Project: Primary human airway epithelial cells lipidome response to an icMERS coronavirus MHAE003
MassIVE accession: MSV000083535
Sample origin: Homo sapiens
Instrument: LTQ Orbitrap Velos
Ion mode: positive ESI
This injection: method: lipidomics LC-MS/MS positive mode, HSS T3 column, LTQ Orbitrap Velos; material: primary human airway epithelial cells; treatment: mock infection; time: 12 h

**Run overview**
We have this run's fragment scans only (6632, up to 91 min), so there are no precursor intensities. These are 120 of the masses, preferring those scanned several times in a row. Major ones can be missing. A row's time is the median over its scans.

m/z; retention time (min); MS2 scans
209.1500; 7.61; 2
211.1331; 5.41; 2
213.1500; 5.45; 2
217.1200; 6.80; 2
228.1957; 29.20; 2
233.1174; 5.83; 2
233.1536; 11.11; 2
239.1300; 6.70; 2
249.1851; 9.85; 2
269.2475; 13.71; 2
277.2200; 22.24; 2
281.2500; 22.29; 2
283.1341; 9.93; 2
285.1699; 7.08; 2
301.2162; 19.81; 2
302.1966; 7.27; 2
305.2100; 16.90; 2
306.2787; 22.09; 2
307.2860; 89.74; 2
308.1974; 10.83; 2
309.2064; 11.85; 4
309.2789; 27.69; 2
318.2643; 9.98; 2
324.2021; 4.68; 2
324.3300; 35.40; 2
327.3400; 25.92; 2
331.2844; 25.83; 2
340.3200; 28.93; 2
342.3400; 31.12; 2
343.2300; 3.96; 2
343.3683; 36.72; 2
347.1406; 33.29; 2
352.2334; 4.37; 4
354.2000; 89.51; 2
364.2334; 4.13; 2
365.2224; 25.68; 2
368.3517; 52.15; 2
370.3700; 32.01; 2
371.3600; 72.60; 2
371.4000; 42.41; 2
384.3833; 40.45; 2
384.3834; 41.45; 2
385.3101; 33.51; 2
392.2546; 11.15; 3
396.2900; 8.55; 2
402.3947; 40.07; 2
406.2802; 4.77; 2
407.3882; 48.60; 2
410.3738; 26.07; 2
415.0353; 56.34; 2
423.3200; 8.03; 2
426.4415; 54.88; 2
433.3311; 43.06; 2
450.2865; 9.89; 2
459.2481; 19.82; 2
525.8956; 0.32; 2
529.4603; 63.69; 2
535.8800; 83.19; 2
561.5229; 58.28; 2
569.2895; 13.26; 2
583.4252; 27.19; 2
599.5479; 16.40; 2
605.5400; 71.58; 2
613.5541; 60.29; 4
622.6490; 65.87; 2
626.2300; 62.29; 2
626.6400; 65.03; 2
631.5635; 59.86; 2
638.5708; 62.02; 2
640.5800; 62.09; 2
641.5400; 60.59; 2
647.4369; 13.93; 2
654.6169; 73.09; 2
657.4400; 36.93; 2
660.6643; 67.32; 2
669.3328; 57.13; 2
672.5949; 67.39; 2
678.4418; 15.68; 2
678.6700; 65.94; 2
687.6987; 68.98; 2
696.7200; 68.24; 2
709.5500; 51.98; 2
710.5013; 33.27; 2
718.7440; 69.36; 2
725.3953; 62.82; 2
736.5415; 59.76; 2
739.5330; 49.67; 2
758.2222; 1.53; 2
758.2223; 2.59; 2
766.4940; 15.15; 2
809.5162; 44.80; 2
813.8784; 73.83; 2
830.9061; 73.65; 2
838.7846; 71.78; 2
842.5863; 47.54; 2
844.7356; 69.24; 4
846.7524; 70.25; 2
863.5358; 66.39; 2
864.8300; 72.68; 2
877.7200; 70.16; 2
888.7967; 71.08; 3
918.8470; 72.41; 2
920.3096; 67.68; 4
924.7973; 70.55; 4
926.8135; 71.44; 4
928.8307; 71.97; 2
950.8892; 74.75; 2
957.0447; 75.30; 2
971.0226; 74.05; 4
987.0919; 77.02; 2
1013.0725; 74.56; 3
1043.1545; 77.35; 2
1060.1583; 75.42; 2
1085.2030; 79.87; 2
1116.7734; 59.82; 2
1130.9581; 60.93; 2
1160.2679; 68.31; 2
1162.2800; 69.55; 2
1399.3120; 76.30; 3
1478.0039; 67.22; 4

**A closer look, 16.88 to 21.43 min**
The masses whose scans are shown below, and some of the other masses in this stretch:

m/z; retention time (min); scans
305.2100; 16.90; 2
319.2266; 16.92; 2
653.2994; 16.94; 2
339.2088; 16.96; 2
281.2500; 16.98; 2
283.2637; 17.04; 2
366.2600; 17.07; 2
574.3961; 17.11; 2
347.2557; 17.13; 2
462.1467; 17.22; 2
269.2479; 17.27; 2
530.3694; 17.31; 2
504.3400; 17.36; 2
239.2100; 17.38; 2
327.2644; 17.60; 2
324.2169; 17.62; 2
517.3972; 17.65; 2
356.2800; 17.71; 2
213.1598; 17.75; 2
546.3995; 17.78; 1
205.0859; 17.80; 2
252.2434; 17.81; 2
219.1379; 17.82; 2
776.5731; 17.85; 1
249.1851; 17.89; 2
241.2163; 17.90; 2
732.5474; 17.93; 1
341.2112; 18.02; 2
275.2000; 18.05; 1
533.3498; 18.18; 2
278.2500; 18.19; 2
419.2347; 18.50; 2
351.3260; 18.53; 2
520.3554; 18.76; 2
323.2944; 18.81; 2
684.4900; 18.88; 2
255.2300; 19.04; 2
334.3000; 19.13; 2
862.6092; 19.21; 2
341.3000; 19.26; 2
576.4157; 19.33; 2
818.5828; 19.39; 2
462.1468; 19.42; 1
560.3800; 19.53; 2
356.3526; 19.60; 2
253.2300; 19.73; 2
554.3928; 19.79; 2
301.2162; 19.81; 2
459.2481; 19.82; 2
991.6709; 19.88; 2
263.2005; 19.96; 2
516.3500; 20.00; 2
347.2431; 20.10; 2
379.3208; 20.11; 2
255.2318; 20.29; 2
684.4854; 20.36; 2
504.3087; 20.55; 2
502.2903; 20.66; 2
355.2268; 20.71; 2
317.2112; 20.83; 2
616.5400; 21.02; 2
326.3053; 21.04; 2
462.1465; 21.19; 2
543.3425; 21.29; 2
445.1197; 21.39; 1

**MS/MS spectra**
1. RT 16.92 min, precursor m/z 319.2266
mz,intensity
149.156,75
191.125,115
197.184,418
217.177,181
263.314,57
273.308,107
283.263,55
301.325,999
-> Ion formula probably C20H31O3+. This scan alone may not settle the call. Some main peaks are unassigned, so the spectrum may be mixed.

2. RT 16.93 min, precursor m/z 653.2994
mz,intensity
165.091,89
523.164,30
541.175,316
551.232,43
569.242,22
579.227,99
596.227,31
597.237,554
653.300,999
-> Precursor loses C4H8 to 597.237. Formula candidates: C29H49O16+, score 0.82. Top candidate: [M+H]+ of C29H48O16. Under C29H49O16+: peaks explained: 597.237 C25H41O16+, 579.227 C25H39O15+, 569.242 C24H41O15+, 551.232 C24H39O14+, 541.175 C21H33O16+, 523.164 C21H31O15+, 165.091 C10H13O2+.

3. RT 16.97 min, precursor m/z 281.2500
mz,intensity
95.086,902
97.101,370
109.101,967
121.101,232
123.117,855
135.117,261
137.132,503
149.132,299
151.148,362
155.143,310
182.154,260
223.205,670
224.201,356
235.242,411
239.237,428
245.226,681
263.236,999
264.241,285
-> Unassigned.

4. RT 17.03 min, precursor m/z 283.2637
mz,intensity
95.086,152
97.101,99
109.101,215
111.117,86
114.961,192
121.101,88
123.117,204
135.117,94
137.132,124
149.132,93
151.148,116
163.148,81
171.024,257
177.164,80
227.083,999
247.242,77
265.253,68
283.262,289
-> Ion C18H35O2+, likely [M+H]+ of C18H34O2; structure open.

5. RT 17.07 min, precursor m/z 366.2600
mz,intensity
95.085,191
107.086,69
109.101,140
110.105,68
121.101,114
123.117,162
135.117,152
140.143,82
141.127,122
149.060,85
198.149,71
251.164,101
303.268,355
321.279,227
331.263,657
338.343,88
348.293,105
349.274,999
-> Small ions: 140.143 C9H18N+, 135.117 C10H15+, 123.117 C9H15+, 121.101 C9H13+, 109.101 C8H13+, 107.086 C8H11+, 95.085 C7H11+.

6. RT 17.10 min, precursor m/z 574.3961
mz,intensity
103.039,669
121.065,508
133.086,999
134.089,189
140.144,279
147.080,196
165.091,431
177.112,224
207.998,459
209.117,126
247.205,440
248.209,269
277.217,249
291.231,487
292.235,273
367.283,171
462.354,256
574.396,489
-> Ion formula probably C30H56NO9+.
Assigned peaks: 103.039 C4H7O3+; 121.065 C8H9O+; 133.086 C6H13O3+; 147.080 C10H11O+; 165.091 C10H13O2+; 177.112 C8H17O4+; 209.117 C12H17O3+; 247.205 C17H27O+; 277.217 C18H29O2+; 291.231 C19H31O2+; 367.283 C22H39O4+; 574.396 C30H56NO9+ (precursor)

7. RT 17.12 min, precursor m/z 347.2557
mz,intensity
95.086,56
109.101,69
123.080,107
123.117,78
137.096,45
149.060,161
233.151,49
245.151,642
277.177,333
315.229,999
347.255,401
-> Precursor loses CH4O to 315.229. Small ions: 123.117 C9H15+, 109.101 C8H13+, 95.086 C7H11+.

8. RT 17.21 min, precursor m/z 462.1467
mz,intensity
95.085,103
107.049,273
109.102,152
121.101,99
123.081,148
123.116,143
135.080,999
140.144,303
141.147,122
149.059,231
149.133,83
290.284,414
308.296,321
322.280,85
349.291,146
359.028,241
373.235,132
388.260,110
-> Small ions: 149.133 C11H17+, 140.144 C9H18N+, 121.101 C9H13+, 109.102 C8H13+, 95.085 C7H11+.

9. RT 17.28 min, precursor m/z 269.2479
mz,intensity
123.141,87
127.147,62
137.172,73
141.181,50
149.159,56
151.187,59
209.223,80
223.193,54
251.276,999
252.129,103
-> Composition C17H33O2+; not identified further. This scan alone may not settle the call. Some main peaks are unassigned, so the spectrum may be mixed.

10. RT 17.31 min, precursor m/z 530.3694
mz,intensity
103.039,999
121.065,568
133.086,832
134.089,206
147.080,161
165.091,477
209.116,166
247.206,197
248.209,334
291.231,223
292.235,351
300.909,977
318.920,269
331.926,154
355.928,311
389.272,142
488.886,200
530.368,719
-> Ion formula probably C28H52NO8+.
Assigned peaks: 103.039 C4H7O3+; 121.065 C8H9O+; 147.080 C10H11O+; 165.091 C10H13O2+; 209.116 C12H17O3+; 247.206 C17H27O+; 291.231 C19H31O2+; 530.368 C28H52NO8+ (precursor)

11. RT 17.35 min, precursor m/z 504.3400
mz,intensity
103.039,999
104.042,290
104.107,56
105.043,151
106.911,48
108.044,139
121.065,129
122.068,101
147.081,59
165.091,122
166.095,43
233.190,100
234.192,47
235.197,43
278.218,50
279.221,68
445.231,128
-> Small ions: 104.107 C5H14NO+, 103.039 C4H7O3+.

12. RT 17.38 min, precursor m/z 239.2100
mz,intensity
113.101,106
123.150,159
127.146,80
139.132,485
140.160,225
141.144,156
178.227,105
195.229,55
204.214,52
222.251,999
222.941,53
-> Composition C14H27N2O+; not identified further. This scan alone may not settle the call. Some main peaks are unassigned, so the spectrum may be mixed.

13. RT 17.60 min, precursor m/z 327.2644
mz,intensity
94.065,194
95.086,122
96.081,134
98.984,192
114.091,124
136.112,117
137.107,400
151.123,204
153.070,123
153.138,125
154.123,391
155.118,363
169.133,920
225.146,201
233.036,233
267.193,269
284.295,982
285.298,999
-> Small ions: 153.138 C9H17N2+, 151.123 C9H15N2+, 137.107 C8H13N2+, 136.112 C9H14N+, 96.081 C6H10N+, 95.086 C7H11+, 94.065 C6H8N+.

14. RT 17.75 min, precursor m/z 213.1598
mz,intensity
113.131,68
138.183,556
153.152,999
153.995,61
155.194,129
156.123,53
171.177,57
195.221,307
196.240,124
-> Composition C11H21N2O2+; not identified further. This scan alone may not settle the call. Some main peaks are unassigned, so the spectrum may be mixed.

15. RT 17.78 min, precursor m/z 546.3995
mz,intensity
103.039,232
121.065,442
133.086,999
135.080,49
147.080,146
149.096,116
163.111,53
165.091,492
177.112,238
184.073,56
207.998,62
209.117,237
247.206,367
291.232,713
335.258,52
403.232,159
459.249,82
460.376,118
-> Tentatively CCCCCCCCCc1ccc(OCCOCCOCCOCCOCCOCCOCCO)cc1 or a related isomer (C29H52O8, [M+NH4]+).
Possible structures for C29H52O8 [M+NH4]+ (probability): CCCCCCCCCc1ccc(OCCOCCOCCOCCOCCOCCOCCO)cc1, p=0.21; CCCCCCC(C)(C)c1ccc(OCCOCCOCCOCCOCCOCCOCCO)cc1, p=0.17; not listed, p=0.62
Assigned peaks: 103.039 C4H7O3+; 121.065 C8H9O+; 135.080 C9H11O+; 147.080 C10H11O+; 149.096 C10H13O+; 163.111 C11H15O+; 165.091 C10H13O2+; 209.117 C12H17O3+; 247.206 C17H27O+; 291.232 C19H31O2+; 403.232 C20H35O8+

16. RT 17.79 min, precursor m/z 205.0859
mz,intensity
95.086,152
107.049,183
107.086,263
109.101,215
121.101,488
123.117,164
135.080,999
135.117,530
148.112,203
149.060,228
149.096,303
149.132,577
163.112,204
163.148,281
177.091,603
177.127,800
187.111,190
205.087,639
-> Composition C12H13O3+; not identified further.

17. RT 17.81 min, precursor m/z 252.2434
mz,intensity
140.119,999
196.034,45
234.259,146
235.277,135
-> Ion C15H30N3+, likely [M+H]+ of C15H29N3; structure open. This scan alone may not settle the call.
Assigned peaks: 140.119 C7H14N3+

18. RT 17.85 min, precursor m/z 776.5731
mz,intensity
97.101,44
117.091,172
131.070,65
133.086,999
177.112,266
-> Tentatively CCCCCCCCCCCCOCCOCCOCCOCCOCCOCCOCCOCCOCCOCCOCCOCCOCCO or a related isomer (C38H78O14, [M+NH4]+). Likely class: Organooxygen compounds.
Assigned peaks: 97.101 C7H13+; 117.091 C6H13O2+; 131.070 C6H11O3+; 133.086 C6H13O3+; 177.112 C8H17O4+

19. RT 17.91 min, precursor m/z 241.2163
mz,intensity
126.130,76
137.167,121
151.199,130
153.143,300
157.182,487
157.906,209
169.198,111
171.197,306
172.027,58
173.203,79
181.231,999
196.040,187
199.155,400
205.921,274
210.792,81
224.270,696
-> Composition C15H29O2+; not identified further. This scan alone may not settle the call. Some main peaks are unassigned, so the spectrum may be mixed.

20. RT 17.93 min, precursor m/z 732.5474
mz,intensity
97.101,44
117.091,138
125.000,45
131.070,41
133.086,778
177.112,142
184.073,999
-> Tentatively the lipid PC 32:1 (C40H78NO8P, [M+H]+).
Assigned peaks: 97.101 C7H13+; 117.091 C6H13O2+; 125.000 C2H6O4P+; 131.070 C6H11O3+; 184.073 C5H15NO4P+

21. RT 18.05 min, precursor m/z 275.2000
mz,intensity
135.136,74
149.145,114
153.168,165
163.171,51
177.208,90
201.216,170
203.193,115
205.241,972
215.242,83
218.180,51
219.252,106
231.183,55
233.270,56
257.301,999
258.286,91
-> Composition C18H27O2+; not identified further. This scan alone may not settle the call. Some main peaks are unassigned, so the spectrum may be mixed.

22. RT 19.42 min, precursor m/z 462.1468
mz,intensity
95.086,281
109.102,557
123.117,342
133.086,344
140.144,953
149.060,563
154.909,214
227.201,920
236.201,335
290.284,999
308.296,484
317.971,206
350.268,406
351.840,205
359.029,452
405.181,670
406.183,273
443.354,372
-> Small ions: 140.144 C9H18N+, 123.117 C9H15+, 109.102 C8H13+, 95.086 C7H11+.

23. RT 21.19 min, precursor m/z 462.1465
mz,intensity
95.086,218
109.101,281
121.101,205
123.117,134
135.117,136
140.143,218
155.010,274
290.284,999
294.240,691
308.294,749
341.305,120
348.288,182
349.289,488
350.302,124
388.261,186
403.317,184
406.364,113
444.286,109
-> Ion formula probably C22H30ClNNaO4S+.

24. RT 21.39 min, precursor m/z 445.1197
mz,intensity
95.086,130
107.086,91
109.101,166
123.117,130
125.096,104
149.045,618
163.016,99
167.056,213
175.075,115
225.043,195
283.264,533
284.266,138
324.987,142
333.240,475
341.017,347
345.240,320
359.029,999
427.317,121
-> Small ions: 123.117 C9H15+, 109.101 C8H13+, 107.086 C8H11+, 95.086 C7H11+.

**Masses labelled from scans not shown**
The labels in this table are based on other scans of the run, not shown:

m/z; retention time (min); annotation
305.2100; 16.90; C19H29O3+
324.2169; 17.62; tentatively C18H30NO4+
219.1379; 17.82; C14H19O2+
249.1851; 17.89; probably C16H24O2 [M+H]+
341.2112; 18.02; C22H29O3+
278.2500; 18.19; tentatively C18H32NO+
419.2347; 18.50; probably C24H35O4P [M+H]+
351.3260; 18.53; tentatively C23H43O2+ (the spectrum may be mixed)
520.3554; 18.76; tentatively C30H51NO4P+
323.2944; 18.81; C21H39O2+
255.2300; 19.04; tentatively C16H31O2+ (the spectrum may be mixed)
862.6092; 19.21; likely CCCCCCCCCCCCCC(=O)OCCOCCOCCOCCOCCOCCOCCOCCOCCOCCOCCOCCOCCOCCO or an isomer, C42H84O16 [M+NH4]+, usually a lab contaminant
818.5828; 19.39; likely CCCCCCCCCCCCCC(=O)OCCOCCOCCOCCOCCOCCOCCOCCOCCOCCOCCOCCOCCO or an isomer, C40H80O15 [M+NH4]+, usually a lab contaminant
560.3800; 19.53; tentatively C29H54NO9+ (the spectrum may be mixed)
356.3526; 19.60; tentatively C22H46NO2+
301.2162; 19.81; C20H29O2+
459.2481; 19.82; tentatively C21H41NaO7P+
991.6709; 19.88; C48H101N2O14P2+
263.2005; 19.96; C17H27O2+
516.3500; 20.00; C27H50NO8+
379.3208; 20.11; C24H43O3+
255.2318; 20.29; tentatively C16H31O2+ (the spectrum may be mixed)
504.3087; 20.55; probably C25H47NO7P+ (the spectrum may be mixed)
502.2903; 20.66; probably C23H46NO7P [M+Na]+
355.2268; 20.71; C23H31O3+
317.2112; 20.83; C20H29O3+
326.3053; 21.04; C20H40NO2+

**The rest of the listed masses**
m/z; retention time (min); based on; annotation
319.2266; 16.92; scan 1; tentatively C20H31O3+ (the spectrum may be mixed)
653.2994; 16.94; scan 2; unassigned
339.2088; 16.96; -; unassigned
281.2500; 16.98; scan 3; unassigned
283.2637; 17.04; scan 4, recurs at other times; probably C18H34O2 [M+H]+ (perhaps background, or a peak's tail)
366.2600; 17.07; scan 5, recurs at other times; unassigned (perhaps background, or a peak's tail)
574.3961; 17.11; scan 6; tentatively C30H56NO9+
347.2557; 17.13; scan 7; unassigned
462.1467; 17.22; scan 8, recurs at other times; unassigned (perhaps background, or a peak's tail)
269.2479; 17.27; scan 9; probably C17H33O2+ (the spectrum may be mixed)
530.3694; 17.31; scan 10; tentatively C28H52NO8+
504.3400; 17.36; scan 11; unassigned
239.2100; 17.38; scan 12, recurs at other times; probably C14H27N2O+ (the spectrum may be mixed) (perhaps background, or a peak's tail)
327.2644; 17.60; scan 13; unassigned
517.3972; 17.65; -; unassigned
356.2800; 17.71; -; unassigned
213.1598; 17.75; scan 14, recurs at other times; probably C11H21N2O2+ (the spectrum may be mixed) (perhaps background, or a peak's tail)
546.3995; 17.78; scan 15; tentatively CCCCCCCCCc1ccc(OCCOCCOCCOCCOCCOCCOCCO)cc1 or an isomer, C29H52O8 [M+NH4]+, usually a lab contaminant
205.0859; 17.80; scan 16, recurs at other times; probably C12H13O3+ (perhaps background, or a peak's tail)
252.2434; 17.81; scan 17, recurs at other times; probably C15H29N3 [M+H]+ (perhaps background, or a peak's tail)
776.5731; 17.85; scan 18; tentatively CCCCCCCCCCCCOCCOCCOCCOCCOCCOCCOCCOCCOCCOCCOCCOCCOCCO or an isomer, C38H78O14 [M+NH4]+, usually a lab contaminant
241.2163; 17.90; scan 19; probably C15H29O2+ (the spectrum may be mixed)
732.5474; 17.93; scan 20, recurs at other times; tentatively PC 32:1, C40H78NO8P [M+H]+ (perhaps background, or a peak's tail)
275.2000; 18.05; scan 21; probably C18H27O2+ (the spectrum may be mixed)
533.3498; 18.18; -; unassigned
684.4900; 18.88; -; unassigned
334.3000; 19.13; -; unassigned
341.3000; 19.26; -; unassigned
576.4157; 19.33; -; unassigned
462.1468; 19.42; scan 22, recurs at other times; unassigned (perhaps background, or a peak's tail)
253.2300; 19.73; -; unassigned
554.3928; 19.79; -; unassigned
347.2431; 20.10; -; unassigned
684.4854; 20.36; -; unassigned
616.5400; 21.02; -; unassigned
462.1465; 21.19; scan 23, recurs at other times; tentatively C22H30ClNNaO4S+ (perhaps background, or a peak's tail)
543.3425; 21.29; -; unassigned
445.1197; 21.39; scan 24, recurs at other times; unassigned (perhaps background, or a peak's tail)